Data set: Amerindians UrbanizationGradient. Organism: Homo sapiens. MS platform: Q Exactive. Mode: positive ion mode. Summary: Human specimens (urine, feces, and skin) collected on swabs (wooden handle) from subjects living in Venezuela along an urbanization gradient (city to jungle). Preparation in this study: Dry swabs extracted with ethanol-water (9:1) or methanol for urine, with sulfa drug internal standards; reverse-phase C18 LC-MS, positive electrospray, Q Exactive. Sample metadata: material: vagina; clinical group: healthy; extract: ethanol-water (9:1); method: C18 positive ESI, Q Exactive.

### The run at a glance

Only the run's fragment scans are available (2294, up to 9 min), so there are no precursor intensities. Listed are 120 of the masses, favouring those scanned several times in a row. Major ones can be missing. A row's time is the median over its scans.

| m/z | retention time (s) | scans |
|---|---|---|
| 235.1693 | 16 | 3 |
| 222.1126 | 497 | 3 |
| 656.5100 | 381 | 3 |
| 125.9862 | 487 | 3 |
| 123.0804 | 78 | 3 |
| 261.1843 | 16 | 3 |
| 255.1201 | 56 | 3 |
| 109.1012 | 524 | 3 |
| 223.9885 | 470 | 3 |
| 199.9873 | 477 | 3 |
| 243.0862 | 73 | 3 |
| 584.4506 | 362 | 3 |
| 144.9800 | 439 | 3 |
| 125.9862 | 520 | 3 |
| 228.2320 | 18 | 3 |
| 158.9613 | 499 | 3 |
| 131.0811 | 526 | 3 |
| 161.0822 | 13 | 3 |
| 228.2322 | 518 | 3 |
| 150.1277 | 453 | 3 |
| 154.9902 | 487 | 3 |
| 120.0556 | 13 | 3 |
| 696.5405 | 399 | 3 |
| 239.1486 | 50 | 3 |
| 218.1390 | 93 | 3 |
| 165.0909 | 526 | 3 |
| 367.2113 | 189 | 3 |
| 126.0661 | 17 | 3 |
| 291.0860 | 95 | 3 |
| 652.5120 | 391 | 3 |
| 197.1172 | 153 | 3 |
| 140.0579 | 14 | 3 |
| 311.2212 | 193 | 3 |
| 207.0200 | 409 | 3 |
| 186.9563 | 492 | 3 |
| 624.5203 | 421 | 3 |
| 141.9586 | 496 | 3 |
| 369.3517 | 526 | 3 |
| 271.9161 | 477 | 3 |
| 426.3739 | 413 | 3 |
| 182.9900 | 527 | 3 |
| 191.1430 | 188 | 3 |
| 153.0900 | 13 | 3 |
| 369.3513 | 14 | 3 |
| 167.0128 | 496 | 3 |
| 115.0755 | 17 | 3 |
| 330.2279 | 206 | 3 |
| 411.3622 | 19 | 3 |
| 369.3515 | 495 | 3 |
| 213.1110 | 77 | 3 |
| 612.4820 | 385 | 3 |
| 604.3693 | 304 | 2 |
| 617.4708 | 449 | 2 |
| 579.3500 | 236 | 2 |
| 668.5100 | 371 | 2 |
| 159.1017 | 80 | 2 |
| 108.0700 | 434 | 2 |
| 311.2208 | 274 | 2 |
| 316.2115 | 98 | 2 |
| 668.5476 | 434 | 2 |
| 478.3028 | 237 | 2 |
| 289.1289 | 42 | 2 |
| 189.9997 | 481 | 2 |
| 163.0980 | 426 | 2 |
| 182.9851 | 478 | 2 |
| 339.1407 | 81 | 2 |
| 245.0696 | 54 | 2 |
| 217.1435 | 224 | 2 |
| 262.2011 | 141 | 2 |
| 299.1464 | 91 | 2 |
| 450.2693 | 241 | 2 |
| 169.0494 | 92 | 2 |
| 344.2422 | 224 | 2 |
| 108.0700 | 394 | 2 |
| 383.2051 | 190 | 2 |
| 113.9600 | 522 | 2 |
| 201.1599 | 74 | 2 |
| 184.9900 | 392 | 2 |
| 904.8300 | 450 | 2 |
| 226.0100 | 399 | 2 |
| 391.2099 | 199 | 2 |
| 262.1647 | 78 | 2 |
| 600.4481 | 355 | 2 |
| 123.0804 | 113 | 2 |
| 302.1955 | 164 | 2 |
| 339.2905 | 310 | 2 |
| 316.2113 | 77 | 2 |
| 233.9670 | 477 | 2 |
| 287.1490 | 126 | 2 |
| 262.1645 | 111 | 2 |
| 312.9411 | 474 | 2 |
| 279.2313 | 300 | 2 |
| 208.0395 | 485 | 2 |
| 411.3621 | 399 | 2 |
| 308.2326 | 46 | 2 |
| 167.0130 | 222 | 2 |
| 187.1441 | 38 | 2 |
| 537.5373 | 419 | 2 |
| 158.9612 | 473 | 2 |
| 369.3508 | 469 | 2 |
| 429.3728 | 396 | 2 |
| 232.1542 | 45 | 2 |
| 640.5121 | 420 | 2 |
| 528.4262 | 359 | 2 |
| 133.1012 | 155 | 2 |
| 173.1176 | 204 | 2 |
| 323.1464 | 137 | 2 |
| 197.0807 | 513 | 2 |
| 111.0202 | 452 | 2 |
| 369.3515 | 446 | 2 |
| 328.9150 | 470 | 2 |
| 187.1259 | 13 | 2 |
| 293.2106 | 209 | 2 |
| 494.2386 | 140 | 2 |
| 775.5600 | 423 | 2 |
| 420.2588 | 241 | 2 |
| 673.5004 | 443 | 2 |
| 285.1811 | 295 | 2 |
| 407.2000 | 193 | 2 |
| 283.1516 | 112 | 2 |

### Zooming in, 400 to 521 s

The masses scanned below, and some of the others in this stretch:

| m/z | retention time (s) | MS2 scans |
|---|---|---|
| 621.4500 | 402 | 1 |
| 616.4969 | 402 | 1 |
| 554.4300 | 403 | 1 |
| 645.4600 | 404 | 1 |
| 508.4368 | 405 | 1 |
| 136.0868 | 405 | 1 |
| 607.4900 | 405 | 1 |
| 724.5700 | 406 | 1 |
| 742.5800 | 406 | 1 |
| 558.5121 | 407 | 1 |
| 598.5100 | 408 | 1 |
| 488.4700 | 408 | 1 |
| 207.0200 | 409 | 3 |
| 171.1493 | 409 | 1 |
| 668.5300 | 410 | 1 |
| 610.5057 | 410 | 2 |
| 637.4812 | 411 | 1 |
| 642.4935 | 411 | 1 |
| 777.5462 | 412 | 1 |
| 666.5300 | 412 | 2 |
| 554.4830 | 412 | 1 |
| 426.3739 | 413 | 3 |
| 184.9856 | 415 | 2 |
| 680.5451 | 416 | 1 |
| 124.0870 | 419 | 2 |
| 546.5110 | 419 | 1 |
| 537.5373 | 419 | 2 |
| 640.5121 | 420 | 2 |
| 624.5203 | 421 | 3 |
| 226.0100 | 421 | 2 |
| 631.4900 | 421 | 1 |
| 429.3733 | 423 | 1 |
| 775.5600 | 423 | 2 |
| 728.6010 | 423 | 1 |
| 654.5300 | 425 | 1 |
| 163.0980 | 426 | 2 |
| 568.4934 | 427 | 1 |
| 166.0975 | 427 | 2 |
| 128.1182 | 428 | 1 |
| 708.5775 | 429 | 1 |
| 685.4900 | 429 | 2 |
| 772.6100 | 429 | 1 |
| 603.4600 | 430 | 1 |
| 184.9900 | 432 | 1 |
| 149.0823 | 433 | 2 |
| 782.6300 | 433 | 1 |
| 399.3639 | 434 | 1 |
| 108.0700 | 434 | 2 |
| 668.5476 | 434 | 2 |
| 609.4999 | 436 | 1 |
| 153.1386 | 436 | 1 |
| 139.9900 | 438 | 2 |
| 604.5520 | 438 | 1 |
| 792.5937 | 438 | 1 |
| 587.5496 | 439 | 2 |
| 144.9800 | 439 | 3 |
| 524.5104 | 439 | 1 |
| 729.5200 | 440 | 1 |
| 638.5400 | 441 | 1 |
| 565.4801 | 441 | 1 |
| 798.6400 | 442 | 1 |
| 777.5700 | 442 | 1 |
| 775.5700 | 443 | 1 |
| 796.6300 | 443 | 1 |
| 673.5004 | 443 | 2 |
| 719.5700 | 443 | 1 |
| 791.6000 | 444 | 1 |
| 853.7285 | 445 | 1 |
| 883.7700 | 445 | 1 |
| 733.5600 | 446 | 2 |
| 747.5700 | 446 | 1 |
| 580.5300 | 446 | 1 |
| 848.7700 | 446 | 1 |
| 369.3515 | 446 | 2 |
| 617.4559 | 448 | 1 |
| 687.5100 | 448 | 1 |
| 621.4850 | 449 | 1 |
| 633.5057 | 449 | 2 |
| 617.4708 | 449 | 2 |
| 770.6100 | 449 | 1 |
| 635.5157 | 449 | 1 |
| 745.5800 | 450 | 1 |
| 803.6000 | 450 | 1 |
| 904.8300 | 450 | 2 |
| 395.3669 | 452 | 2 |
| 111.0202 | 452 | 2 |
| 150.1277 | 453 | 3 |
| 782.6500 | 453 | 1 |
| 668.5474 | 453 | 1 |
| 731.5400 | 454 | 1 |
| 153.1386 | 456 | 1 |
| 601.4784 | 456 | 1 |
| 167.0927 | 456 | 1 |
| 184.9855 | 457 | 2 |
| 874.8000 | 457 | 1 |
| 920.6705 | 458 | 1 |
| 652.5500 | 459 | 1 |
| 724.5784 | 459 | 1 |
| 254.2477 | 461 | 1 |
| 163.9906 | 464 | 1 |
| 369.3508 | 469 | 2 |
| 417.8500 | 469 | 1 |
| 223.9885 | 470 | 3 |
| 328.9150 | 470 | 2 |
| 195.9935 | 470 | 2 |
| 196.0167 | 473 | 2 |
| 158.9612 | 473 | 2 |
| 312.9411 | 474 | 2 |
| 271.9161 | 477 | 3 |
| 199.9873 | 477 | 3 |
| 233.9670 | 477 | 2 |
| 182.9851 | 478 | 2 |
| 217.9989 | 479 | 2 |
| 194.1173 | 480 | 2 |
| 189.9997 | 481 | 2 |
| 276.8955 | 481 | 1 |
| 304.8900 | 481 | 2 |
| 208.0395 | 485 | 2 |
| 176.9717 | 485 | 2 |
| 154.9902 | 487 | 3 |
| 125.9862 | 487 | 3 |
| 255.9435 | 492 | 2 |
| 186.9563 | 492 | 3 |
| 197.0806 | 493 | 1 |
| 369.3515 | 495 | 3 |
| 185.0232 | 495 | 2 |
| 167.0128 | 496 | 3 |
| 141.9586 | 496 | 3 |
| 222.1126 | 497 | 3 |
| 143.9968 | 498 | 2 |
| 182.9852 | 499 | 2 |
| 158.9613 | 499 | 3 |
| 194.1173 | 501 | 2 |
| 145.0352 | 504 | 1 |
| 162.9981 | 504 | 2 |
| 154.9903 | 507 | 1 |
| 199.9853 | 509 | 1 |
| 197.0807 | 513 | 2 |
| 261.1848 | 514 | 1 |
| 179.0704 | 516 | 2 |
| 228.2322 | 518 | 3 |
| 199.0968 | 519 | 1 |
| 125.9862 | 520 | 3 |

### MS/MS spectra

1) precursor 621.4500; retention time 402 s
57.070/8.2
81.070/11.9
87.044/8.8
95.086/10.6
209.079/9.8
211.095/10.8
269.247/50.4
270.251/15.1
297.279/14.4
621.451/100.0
Tentative composition C38H62NaO5+. Another ion of the same compound would help confirm this.
Peak assignments: 57.070 C4H9+; 81.070 C6H9+; 87.044 C4H7O2+; 95.086 C7H11+; 209.079 C9H14NaO4+; 211.095 C9H16NaO4+; 269.247 C17H33O2+; 297.279 C19H37O2+; 621.451 precursor

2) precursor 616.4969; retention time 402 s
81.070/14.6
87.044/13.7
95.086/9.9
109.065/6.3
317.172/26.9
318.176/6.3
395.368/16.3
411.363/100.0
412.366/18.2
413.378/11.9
By mass alone: 109.065 C7H9O+, 95.086 C7H11+, 87.044 C4H7O2+, 81.070 C6H9+.

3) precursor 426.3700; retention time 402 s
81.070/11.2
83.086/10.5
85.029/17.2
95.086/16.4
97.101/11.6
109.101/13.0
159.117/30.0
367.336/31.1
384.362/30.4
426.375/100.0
By mass alone: 159.117 C12H15+, 109.101 C8H13+, 97.101 C7H13+, 95.086 C7H11+, 85.029 C4H5O2+, 83.086 C6H11+, 81.070 C6H9+.

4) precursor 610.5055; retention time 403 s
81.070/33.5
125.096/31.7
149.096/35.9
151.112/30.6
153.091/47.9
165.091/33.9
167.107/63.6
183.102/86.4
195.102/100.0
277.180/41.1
Tentative formulas, best first: C36H68NO6+ 0.57. Assuming C36H68NO6+: assigned ions: 277.180 C17H25O3+, 195.102 C11H15O3+, 183.102 C10H15O3+, 167.107 C10H15O2+, 165.091 C10H13O2+, 153.091 C9H13O2+, 151.112 C10H15O+, 149.096 C10H13O+, 81.070 C6H9+.

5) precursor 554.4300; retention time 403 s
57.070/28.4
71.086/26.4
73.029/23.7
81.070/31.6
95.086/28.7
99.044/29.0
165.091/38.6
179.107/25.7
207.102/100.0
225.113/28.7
By mass alone: 99.044 C5H7O2+, 95.086 C7H11+, 81.070 C6H9+, 73.029 C3H5O2+, 71.086 C5H11+, 57.070 C4H9+.

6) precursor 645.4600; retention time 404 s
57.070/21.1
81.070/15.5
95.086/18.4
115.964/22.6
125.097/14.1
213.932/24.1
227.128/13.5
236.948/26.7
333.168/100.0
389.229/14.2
By mass alone: 95.086 C7H11+, 81.070 C6H9+, 57.070 C4H9+.

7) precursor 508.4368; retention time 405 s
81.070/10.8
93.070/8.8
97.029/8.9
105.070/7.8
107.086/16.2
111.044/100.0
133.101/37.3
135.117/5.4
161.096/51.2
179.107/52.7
Likely formula C31H54O4 ([M+NH4]+, ion C31H58NO4+).
Peak assignments: 81.070 C6H9+; 93.070 C7H9+; 97.029 C5H5O2+; 105.070 C8H9+; 107.086 C8H11+; 111.044 C6H7O2+; 135.117 C10H15+; 161.096 C11H13O+; 179.107 C11H15O2+

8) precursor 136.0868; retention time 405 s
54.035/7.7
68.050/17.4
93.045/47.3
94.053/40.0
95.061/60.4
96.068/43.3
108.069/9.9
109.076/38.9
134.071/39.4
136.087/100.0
The ion is C7H10N3+.
Peak assignments: 54.035 C3H4N+ (loss of C4H6N2); 68.050 C4H6N+ (loss of C3H4N2); 93.045 C5H5N2+ (loss of C2H5N); 94.053 C5H6N2+•; 95.061 C5H7N2+ (loss of C2H3N); 108.069 C6H8N2+•; 109.076 C6H9N2+ (loss of HCN); 136.087 precursor

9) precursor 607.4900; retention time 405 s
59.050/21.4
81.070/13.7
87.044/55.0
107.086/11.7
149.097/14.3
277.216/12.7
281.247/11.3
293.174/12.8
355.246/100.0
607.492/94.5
Tentative formulas, best first: C35H68NaO6+ 0.19. By mass alone: 149.097 C10H13O+, 107.086 C8H11+, 87.044 C4H7O2+, 81.070 C6H9+, 59.050 C3H7O+.

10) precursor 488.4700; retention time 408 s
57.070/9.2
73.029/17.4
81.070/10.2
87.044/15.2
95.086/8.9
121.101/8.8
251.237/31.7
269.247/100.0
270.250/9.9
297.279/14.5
By mass alone: 95.086 C7H11+, 87.044 C4H7O2+, 81.070 C6H9+, 73.029 C3H5O2+, 57.070 C4H9+.

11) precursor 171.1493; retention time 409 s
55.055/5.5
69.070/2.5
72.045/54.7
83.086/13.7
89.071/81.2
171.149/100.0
Likely formula C9H18N2O ([M+H]+, ion C9H19N2O+).
Peak assignments: 55.055 C4H7+; 72.045 C3H6NO+ (loss of C6H13N); 83.086 C6H11+ (loss of C3H8N2O); 89.071 C3H9N2O+ (loss of C6H10); 171.149 precursor
Candidates for C9H18N2O [M+H]+, with the chance of each: 0.28 3-Cyclohexyl-1,1-dimethylurea, CN(C)C(=O)NC1CCCCC1; 0.72 none of these

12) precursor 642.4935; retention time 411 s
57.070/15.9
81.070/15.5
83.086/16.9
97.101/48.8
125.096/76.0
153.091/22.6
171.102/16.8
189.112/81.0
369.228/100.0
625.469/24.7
Likely formula C36H64O8 ([M+NH4]+, ion C36H68NO8+). Another ion of the same compound would help confirm this.
Peak assignments: 57.070 C4H9+; 81.070 C6H9+; 83.086 C6H11+; 97.101 C7H13+; 153.091 C9H13O2+; 171.102 C9H15O3+; 189.112 C9H17O4+; 369.228 C20H33O6+; 625.469 C36H65O8+ (loss of NH3)

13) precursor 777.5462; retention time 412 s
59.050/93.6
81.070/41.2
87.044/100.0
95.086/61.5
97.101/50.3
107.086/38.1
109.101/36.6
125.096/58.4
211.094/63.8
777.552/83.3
Tentative composition C43H78NaO10+.
Peak assignments: 59.050 C3H7O+; 81.070 C6H9+; 87.044 C4H7O2+; 95.086 C7H11+; 97.101 C7H13+; 107.086 C8H11+; 109.101 C8H13+; 211.094 C9H16NaO4+; 777.552 precursor

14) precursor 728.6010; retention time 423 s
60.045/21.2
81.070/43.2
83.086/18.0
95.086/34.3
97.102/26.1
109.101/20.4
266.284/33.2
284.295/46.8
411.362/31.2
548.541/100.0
Probably HexCer 36:1;O2, C42H81NO8, as [M+H]+.
Peak assignments: 60.045 C2H6NO+; 81.070 C6H9+; 83.086 C6H11+; 95.086 C7H11+; 97.102 C7H13+; 109.101 C8H13+; 266.284 C18H36N+; 284.295 C18H38NO+; 548.541 C36H70NO2+

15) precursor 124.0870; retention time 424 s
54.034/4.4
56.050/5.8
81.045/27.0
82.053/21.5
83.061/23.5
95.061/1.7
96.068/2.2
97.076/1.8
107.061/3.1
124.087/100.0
The ion is C6H10N3+.
Peak assignments: 54.034 C3H4N+ (loss of C3H6N2); 56.050 C3H6N+ (loss of C3H4N2); 81.045 C4H5N2+ (loss of C2H5N); 83.061 C4H7N2+ (loss of C2H3N); 95.061 C5H7N2+ (loss of CH3N); 97.076 C5H9N2+ (loss of HCN); 107.061 C6H7N2+ (loss of NH3); 124.087 precursor

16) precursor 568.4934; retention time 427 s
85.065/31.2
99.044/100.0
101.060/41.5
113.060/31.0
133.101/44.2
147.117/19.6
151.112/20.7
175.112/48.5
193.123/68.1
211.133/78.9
Ion C34H66NO5+; neutral C34H62O5, RDBE 4; structure open.
Peak assignments: 85.065 C5H9O+; 99.044 C5H7O2+; 101.060 C5H9O2+; 113.060 C6H9O2+; 147.117 C11H15+; 151.112 C10H15O+; 175.112 C12H15O+; 193.123 C12H17O2+; 211.133 C12H19O3+

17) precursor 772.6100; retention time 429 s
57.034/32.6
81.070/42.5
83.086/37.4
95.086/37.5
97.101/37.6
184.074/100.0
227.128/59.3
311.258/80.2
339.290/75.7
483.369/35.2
By mass alone: 97.101 C7H13+, 95.086 C7H11+, 83.086 C6H11+, 81.070 C6H9+, 57.034 C3H5O+.

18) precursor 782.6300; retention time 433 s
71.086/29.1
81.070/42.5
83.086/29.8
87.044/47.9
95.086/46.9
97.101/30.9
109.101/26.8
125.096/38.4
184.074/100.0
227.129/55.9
By mass alone: 109.101 C8H13+, 97.101 C7H13+, 95.086 C7H11+, 87.044 C4H7O2+, 83.086 C6H11+, 81.070 C6H9+, 71.086 C5H11+.

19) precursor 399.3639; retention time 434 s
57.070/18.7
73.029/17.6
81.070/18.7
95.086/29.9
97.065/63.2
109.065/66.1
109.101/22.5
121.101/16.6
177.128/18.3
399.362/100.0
[M+H]+ of C28H46O; best candidate, uncertain: campest-4-en-3-one, CC(C)C(C)CCC(C)C1CCC2C3CCC4=CC(=O)CCC4(C)C3CCC12C. Class: Steroids and steroid derivatives.
Peak assignments: 57.070 C4H9+; 81.070 C6H9+; 95.086 C7H11+; 97.065 C6H9O+; 109.065 C7H9O+; 109.101 C8H13+; 177.128 C12H17O+; 399.362 precursor
Candidates for C28H46O [M+H]+, with the chance of each: 0.67 campest-4-en-3-one, CC(C)C(C)CCC(C)C1CCC2C3CCC4=CC(=O)CCC4(C)C3CCC12C; 0.03 CCC(C)CCCC(C)C1CCC2C3CCC4=CC(=O)CCC4(C)C3CCC12C; 0.30 none of these

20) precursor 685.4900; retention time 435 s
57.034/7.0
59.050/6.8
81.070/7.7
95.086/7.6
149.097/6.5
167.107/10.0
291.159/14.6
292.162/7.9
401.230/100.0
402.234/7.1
By mass alone: 149.097 C10H13O+, 95.086 C7H11+, 81.070 C6H9+, 59.050 C3H7O+, 57.034 C3H5O+.

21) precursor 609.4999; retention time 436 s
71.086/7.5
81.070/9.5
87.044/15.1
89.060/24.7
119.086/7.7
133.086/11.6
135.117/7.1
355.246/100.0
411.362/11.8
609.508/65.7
By mass alone: 135.117 C10H15+, 119.086 C9H11+, 89.060 C4H9O2+, 87.044 C4H7O2+, 81.070 C6H9+, 71.086 C5H11+.

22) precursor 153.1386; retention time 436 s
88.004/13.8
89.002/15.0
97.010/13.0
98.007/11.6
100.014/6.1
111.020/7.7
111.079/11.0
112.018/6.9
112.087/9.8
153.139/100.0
Tentative composition C9H17N2+. Another ion of the same compound would help confirm this.

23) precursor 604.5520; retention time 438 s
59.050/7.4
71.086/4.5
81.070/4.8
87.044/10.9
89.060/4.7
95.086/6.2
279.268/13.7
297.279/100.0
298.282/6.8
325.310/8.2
Tentative formulas, best first: C35H74NO6+ 0.47. By mass alone: 95.086 C7H11+, 87.044 C4H7O2+, 59.050 C3H7O+.

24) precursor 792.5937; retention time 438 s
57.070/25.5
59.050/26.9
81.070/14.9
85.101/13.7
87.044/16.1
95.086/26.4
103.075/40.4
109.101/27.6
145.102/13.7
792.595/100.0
Tentatively the lipid PC O-38:6 (C46H82NO7P, [M+H]+). This scan alone may not settle the call.
Peak assignments: 57.070 C4H9+; 59.050 C3H7O+; 81.070 C6H9+; 85.101 C6H13+; 87.044 C4H7O2+; 95.086 C7H11+; 103.075 C5H11O2+; 109.101 C8H13+; 145.102 C11H13+; 792.595 precursor

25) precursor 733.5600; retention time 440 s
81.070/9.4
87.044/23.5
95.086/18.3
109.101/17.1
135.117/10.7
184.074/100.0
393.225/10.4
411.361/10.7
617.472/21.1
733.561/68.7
By mass alone: 135.117 C10H15+, 109.101 C8H13+, 95.086 C7H11+, 87.044 C4H7O2+, 81.070 C6H9+.

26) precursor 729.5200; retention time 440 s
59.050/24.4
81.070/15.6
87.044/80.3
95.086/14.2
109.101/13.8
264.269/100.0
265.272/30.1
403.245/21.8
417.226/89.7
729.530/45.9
By mass alone: 109.101 C8H13+, 95.086 C7H11+, 87.044 C4H7O2+, 81.070 C6H9+, 59.050 C3H7O+.

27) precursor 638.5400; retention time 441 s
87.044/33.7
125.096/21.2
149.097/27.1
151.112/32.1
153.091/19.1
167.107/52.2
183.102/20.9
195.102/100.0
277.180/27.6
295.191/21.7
By mass alone: 149.097 C10H13O+, 87.044 C4H7O2+.

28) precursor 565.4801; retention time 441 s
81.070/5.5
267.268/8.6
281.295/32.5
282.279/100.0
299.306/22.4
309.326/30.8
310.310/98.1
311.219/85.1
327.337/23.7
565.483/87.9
By mass alone: 81.070 C6H9+.

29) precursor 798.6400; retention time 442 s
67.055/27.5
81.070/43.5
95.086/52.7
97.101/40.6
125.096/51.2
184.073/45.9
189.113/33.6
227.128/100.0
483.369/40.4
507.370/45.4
By mass alone: 97.101 C7H13+, 95.086 C7H11+, 81.070 C6H9+, 67.055 C5H7+.

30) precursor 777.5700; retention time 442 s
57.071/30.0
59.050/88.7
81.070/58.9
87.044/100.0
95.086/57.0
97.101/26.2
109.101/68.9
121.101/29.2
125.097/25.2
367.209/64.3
By mass alone: 109.101 C8H13+, 97.101 C7H13+, 95.086 C7H11+, 87.044 C4H7O2+, 81.070 C6H9+, 59.050 C3H7O+, 57.071 C4H9+.

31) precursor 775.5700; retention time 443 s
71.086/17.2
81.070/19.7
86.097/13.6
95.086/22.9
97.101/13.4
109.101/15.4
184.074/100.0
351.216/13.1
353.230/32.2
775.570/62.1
By mass alone: 109.101 C8H13+, 97.101 C7H13+, 95.086 C7H11+, 86.097 C5H12N+, 81.070 C6H9+, 71.086 C5H11+.

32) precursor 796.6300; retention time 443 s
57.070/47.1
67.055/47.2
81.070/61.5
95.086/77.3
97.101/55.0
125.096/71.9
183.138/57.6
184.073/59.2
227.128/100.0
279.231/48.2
By mass alone: 97.101 C7H13+, 95.086 C7H11+, 81.070 C6H9+, 67.055 C5H7+, 57.070 C4H9+.

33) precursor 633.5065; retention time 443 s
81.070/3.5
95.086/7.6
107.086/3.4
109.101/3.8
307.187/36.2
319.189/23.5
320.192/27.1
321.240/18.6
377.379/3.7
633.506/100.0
Tentative composition C37H70NaO6+.
Peak assignments: 81.070 C6H9+; 95.086 C7H11+; 107.086 C8H11+; 109.101 C8H13+; 307.187 C16H28NaO4+; 321.240 C18H34NaO3+; 377.379 C26H49O+; 633.506 precursor

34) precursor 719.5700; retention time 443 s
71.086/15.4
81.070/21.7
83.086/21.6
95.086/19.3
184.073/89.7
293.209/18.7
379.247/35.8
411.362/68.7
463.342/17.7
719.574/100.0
Likely formula C39H79N2O7P ([M+H]+, ion C39H80N2O7P+). This scan alone may not settle the call.
Peak assignments: 71.086 C5H11+; 81.070 C6H9+; 83.086 C6H11+; 95.086 C7H11+; 184.073 C5H15NO4P+; 719.574 precursor

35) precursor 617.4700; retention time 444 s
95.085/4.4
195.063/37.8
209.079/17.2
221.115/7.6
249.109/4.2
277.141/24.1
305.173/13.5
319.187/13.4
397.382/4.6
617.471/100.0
By mass alone: 95.085 C7H11+.

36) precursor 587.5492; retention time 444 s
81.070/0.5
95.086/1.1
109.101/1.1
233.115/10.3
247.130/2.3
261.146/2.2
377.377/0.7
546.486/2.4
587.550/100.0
Tentative composition C36H72N2NaO2+. Another ion of the same compound would help confirm this.

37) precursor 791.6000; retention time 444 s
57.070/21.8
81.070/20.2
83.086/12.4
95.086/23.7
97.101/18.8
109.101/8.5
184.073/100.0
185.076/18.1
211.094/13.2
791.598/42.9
By mass alone: 109.101 C8H13+, 97.101 C7H13+, 95.086 C7H11+, 83.086 C6H11+, 81.070 C6H9+, 57.070 C4H9+.

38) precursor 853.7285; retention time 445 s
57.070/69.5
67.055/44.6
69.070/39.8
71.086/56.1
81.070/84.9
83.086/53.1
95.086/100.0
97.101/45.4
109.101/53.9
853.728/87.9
By mass alone: 109.101 C8H13+, 97.101 C7H13+, 95.086 C7H11+, 83.086 C6H11+, 81.070 C6H9+, 71.086 C5H11+, 69.070 C5H9+, 67.055 C5H7+, 57.070 C4H9+.

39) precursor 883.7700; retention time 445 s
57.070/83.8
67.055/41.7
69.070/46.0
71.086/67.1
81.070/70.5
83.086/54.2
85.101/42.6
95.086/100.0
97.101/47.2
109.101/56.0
Likely formula C55H104O6 ([M+Na]+, ion C55H104NaO6+). Class: Glycerolipids.
Peak assignments: 57.070 C4H9+; 67.055 C5H7+; 69.070 C5H9+; 71.086 C5H11+; 81.070 C6H9+; 83.086 C6H11+; 85.101 C6H13+; 95.086 C7H11+; 97.101 C7H13+; 109.101 C8H13+

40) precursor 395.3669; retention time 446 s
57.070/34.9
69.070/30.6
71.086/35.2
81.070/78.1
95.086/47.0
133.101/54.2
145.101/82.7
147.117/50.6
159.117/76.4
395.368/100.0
Likely formula C29H50O2 ([M+H-2H2O]+, ion C29H47+). Class: Steroids and steroid derivatives.
Peak assignments: 57.070 C4H9+; 69.070 C5H9+; 71.086 C5H11+; 81.070 C6H9+; 95.086 C7H11+; 145.101 C11H13+; 147.117 C11H15+; 159.117 C12H15+; 395.368 precursor

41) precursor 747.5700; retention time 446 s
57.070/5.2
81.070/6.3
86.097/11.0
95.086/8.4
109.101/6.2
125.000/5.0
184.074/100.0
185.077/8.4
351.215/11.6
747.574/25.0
By mass alone: 109.101 C8H13+, 95.086 C7H11+, 86.097 C5H12N+, 81.070 C6H9+, 57.070 C4H9+.

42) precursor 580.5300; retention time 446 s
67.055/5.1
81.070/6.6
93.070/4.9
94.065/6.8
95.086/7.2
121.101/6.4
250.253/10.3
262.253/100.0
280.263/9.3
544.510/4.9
Likely formula C36H69NO4 ([M+H]+, ion C36H70NO4+). Class: Fatty Acyls.
Peak assignments: 67.055 C5H7+; 81.070 C6H9+; 93.070 C7H9+; 94.065 C6H8N+; 95.086 C7H11+; 250.253 C17H32N+; 262.253 C18H32N+; 280.263 C18H34NO+; 544.510 C36H66NO2+ (loss of 2 H2O)

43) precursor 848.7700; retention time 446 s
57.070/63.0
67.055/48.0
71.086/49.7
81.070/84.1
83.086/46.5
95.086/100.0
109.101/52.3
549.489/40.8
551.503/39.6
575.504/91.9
Lipid: TG 50:2 (C53H98O6, [M+NH4]+).
Peak assignments: 57.070 C4H9+; 67.055 C5H7+; 71.086 C5H11+; 81.070 C6H9+; 83.086 C6H11+; 95.086 C7H11+; 109.101 C8H13+; 549.489 C35H65O4+; 551.503 C35H67O4+; 575.504 C37H67O4+

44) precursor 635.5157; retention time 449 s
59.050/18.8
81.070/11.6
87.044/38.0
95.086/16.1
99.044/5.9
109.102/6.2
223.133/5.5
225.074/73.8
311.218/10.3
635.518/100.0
By mass alone: 109.102 C8H13+, 99.044 C5H7O2+, 95.086 C7H11+, 87.044 C4H7O2+, 81.070 C6H9+, 59.050 C3H7O+.

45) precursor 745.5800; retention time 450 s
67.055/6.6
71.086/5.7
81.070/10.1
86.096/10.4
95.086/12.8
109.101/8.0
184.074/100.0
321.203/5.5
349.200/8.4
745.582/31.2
By mass alone: 109.101 C8H13+, 95.086 C7H11+, 86.096 C5H12N+, 81.070 C6H9+, 71.086 C5H11+, 67.055 C5H7+.

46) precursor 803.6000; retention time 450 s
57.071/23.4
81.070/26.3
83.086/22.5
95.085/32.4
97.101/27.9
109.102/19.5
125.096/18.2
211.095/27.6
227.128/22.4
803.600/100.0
By mass alone: 109.102 C8H13+, 97.101 C7H13+, 95.085 C7H11+, 83.086 C6H11+, 81.070 C6H9+, 57.071 C4H9+.

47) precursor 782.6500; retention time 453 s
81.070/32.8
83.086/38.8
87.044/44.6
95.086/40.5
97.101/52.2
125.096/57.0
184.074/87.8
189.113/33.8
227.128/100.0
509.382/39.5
By mass alone: 97.101 C7H13+, 95.086 C7H11+, 87.044 C4H7O2+, 83.086 C6H11+, 81.070 C6H9+.

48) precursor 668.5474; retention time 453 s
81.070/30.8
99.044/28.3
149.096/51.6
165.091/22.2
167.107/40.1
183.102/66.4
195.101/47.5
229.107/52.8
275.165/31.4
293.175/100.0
Tentative formulas, best first: C39H74NO7+ 0.58. Assuming C39H74NO7+: peaks explained: 293.175 C17H25O4+, 275.165 C17H23O3+, 229.107 C11H17O5+, 195.101 C11H15O3+, 183.102 C10H15O3+, 167.107 C10H15O2+, 165.091 C10H13O2+, 149.096 C10H13O+, 99.044 C5H7O2+, 81.070 C6H9+.

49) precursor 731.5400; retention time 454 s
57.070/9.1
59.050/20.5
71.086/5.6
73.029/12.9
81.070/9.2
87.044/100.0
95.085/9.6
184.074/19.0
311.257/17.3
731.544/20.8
Tentative composition C40H77NO8P+. The selected precursor is its M+1 isotope peak.

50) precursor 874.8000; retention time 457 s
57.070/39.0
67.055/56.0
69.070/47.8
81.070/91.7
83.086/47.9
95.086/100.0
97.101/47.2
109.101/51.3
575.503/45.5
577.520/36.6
By mass alone: 109.101 C8H13+, 97.101 C7H13+, 95.086 C7H11+, 83.086 C6H11+, 81.070 C6H9+, 69.070 C5H9+, 67.055 C5H7+, 57.070 C4H9+.

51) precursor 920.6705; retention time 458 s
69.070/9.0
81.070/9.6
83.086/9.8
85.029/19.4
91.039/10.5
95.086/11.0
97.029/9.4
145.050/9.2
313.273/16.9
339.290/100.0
By mass alone: 97.029 C5H5O2+, 95.086 C7H11+, 91.039 C3H7O3+, 85.029 C4H5O2+, 83.086 C6H11+, 81.070 C6H9+, 69.070 C5H9+.

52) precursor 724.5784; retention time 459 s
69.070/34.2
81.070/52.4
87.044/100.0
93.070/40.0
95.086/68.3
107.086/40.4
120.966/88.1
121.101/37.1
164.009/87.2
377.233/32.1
By mass alone: 107.086 C8H11+, 95.086 C7H11+, 93.070 C7H9+, 87.044 C4H7O2+, 81.070 C6H9+, 69.070 C5H9+.

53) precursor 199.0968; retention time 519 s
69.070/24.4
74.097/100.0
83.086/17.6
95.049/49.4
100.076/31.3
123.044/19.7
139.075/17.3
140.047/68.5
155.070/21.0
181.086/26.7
Likely formula C10H14O4 ([M+H]+, ion C10H15O4+).
Peak assignments: 69.070 C5H9+; 83.086 C6H11+; 95.049 C6H7O+; 123.044 C7H7O2+ (loss of C3H8O2); 139.075 C8H11O2+ (loss of C2H4O2); 140.047 C7H8O3+•; 155.070 C8H11O3+ (loss of C2H4O); 181.086 C10H13O3+ (loss of H2O)

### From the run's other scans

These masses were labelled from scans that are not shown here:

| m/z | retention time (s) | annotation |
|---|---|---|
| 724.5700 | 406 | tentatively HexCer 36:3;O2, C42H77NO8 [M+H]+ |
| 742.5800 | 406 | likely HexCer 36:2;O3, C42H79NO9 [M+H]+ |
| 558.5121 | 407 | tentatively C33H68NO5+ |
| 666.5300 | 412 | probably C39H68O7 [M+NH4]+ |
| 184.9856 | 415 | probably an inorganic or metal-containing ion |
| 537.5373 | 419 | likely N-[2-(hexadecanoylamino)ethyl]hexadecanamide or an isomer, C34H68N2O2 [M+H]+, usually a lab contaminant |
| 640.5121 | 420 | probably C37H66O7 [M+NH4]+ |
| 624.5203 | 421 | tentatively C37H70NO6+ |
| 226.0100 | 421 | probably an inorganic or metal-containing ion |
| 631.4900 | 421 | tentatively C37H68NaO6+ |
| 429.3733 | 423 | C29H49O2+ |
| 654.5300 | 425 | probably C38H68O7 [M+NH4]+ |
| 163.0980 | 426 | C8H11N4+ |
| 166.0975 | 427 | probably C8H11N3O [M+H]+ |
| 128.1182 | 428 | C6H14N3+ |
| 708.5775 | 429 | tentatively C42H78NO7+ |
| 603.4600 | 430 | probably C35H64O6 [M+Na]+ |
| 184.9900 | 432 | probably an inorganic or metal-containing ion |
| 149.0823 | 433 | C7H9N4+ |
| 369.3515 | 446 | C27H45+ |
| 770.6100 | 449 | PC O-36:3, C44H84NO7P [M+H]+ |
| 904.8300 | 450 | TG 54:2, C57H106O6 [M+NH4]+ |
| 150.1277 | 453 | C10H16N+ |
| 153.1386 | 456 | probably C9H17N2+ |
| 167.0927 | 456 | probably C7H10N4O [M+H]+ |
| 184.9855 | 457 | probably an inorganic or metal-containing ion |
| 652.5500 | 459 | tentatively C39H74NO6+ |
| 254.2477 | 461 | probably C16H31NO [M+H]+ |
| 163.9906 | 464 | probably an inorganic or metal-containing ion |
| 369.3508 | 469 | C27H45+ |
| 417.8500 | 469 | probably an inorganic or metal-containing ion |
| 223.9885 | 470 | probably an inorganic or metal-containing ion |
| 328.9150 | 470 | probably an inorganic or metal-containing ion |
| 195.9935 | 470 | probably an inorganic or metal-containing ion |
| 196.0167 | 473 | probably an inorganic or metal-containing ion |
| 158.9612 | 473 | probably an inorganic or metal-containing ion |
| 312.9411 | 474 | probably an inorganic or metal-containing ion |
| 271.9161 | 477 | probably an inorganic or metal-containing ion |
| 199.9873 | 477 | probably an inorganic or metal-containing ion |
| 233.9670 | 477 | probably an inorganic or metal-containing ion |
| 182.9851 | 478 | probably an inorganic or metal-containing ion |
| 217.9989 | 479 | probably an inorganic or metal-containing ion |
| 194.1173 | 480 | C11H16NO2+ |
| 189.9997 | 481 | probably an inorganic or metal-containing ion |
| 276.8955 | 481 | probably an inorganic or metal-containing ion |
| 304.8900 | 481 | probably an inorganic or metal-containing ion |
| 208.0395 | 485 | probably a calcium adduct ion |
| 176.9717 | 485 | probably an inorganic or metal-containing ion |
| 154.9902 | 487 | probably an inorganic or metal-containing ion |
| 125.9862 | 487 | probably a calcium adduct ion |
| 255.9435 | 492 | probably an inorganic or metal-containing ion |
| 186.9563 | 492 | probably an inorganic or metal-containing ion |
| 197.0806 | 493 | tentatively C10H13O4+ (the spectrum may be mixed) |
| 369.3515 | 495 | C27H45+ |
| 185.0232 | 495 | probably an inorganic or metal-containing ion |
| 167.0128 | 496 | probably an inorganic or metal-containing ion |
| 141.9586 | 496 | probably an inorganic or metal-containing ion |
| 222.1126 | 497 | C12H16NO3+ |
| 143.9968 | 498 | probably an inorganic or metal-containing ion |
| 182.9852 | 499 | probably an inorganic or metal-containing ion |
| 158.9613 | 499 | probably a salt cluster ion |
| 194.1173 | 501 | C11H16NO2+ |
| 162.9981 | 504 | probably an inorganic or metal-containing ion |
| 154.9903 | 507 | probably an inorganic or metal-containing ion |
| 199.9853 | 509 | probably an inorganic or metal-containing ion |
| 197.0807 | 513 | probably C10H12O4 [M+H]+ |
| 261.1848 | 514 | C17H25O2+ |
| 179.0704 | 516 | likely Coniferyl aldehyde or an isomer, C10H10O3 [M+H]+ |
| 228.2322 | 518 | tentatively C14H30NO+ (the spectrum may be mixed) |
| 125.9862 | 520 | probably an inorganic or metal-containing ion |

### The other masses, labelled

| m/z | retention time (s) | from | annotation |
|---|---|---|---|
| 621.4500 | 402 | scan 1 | tentatively C38H62NaO5+ |
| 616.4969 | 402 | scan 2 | unlabelled |
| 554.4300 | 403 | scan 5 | unlabelled |
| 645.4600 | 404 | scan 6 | unlabelled |
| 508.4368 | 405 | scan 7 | probably C31H54O4 [M+NH4]+ |
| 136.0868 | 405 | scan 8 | C7H10N3+ |
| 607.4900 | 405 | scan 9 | unlabelled |
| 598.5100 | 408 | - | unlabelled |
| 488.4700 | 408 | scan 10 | unlabelled |
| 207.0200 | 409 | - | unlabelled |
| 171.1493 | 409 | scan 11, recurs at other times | probably C9H18N2O [M+H]+ (perhaps background, or a peak's tail) |
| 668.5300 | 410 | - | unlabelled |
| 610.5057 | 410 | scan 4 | unlabelled |
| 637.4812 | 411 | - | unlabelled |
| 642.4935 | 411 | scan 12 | probably C36H64O8 [M+NH4]+ |
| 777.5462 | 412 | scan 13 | tentatively C43H78NaO10+ |
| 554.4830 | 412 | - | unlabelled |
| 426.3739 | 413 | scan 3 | unlabelled |
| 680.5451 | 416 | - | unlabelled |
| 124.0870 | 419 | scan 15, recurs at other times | C6H10N3+ (perhaps background, or a peak's tail) |
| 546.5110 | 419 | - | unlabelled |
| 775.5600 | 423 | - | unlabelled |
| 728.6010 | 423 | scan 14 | likely HexCer 36:1;O2, C42H81NO8 [M+H]+ |
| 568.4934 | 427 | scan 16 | C34H66NO5+ |
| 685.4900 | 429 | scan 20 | unlabelled |
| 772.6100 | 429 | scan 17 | unlabelled |
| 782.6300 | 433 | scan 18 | unlabelled |
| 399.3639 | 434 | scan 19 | tentatively campest-4-en-3-one, C28H46O [M+H]+ |
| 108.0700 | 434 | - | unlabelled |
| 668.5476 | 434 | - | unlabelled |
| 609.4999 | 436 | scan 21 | unlabelled |
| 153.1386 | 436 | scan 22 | tentatively C9H17N2+ |
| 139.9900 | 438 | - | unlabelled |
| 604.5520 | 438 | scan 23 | unlabelled |
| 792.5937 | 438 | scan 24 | tentatively PC O-38:6, C46H82NO7P [M+H]+ |
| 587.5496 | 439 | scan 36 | tentatively C36H72N2NaO2+ |
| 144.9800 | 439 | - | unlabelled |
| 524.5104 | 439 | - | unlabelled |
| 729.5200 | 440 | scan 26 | unlabelled |
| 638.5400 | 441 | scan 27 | unlabelled |
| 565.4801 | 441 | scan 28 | unlabelled |
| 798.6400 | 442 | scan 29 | unlabelled |
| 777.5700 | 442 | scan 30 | unlabelled |
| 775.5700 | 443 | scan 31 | unlabelled |
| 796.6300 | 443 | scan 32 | unlabelled |
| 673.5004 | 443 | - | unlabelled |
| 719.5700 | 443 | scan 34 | probably C39H79N2O7P [M+H]+ |
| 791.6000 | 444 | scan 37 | unlabelled |
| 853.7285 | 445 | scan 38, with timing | probably [M+Na]+ of the molecule that gives 848.7700 (TG 50:2) |
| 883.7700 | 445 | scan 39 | probably C55H104O6 [M+Na]+ |
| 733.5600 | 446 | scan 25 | unlabelled |
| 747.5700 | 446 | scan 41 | unlabelled |
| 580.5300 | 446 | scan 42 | probably C36H69NO4 [M+H]+ |
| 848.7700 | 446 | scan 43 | TG 50:2, C53H98O6 [M+NH4]+ |
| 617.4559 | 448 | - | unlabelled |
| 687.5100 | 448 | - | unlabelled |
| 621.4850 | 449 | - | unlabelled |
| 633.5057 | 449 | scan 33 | tentatively C37H70NaO6+ |
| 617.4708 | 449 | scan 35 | unlabelled |
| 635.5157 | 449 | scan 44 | unlabelled |
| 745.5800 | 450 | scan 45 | unlabelled |
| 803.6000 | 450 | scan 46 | unlabelled |
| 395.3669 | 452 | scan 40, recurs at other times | probably C29H50O2 [M+H-2H2O]+ (perhaps background, or a peak's tail) |
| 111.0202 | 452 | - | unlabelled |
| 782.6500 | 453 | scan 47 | unlabelled |
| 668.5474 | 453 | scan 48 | unlabelled |
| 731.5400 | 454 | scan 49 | perhaps an isotope peak of C40H77NO8P+ |
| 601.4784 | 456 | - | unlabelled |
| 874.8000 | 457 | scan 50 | unlabelled |
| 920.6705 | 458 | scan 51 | unlabelled |
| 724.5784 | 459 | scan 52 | unlabelled |
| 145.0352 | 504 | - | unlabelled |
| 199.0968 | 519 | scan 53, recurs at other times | probably C10H14O4 [M+H]+ (perhaps background, or a peak's tail) |

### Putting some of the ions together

- At 446 s, 2 masses probably come from one molecule, TG 50:2 (C53H98O6): 848.7700 [M+NH4]+ and 853.7285 [M+Na]+.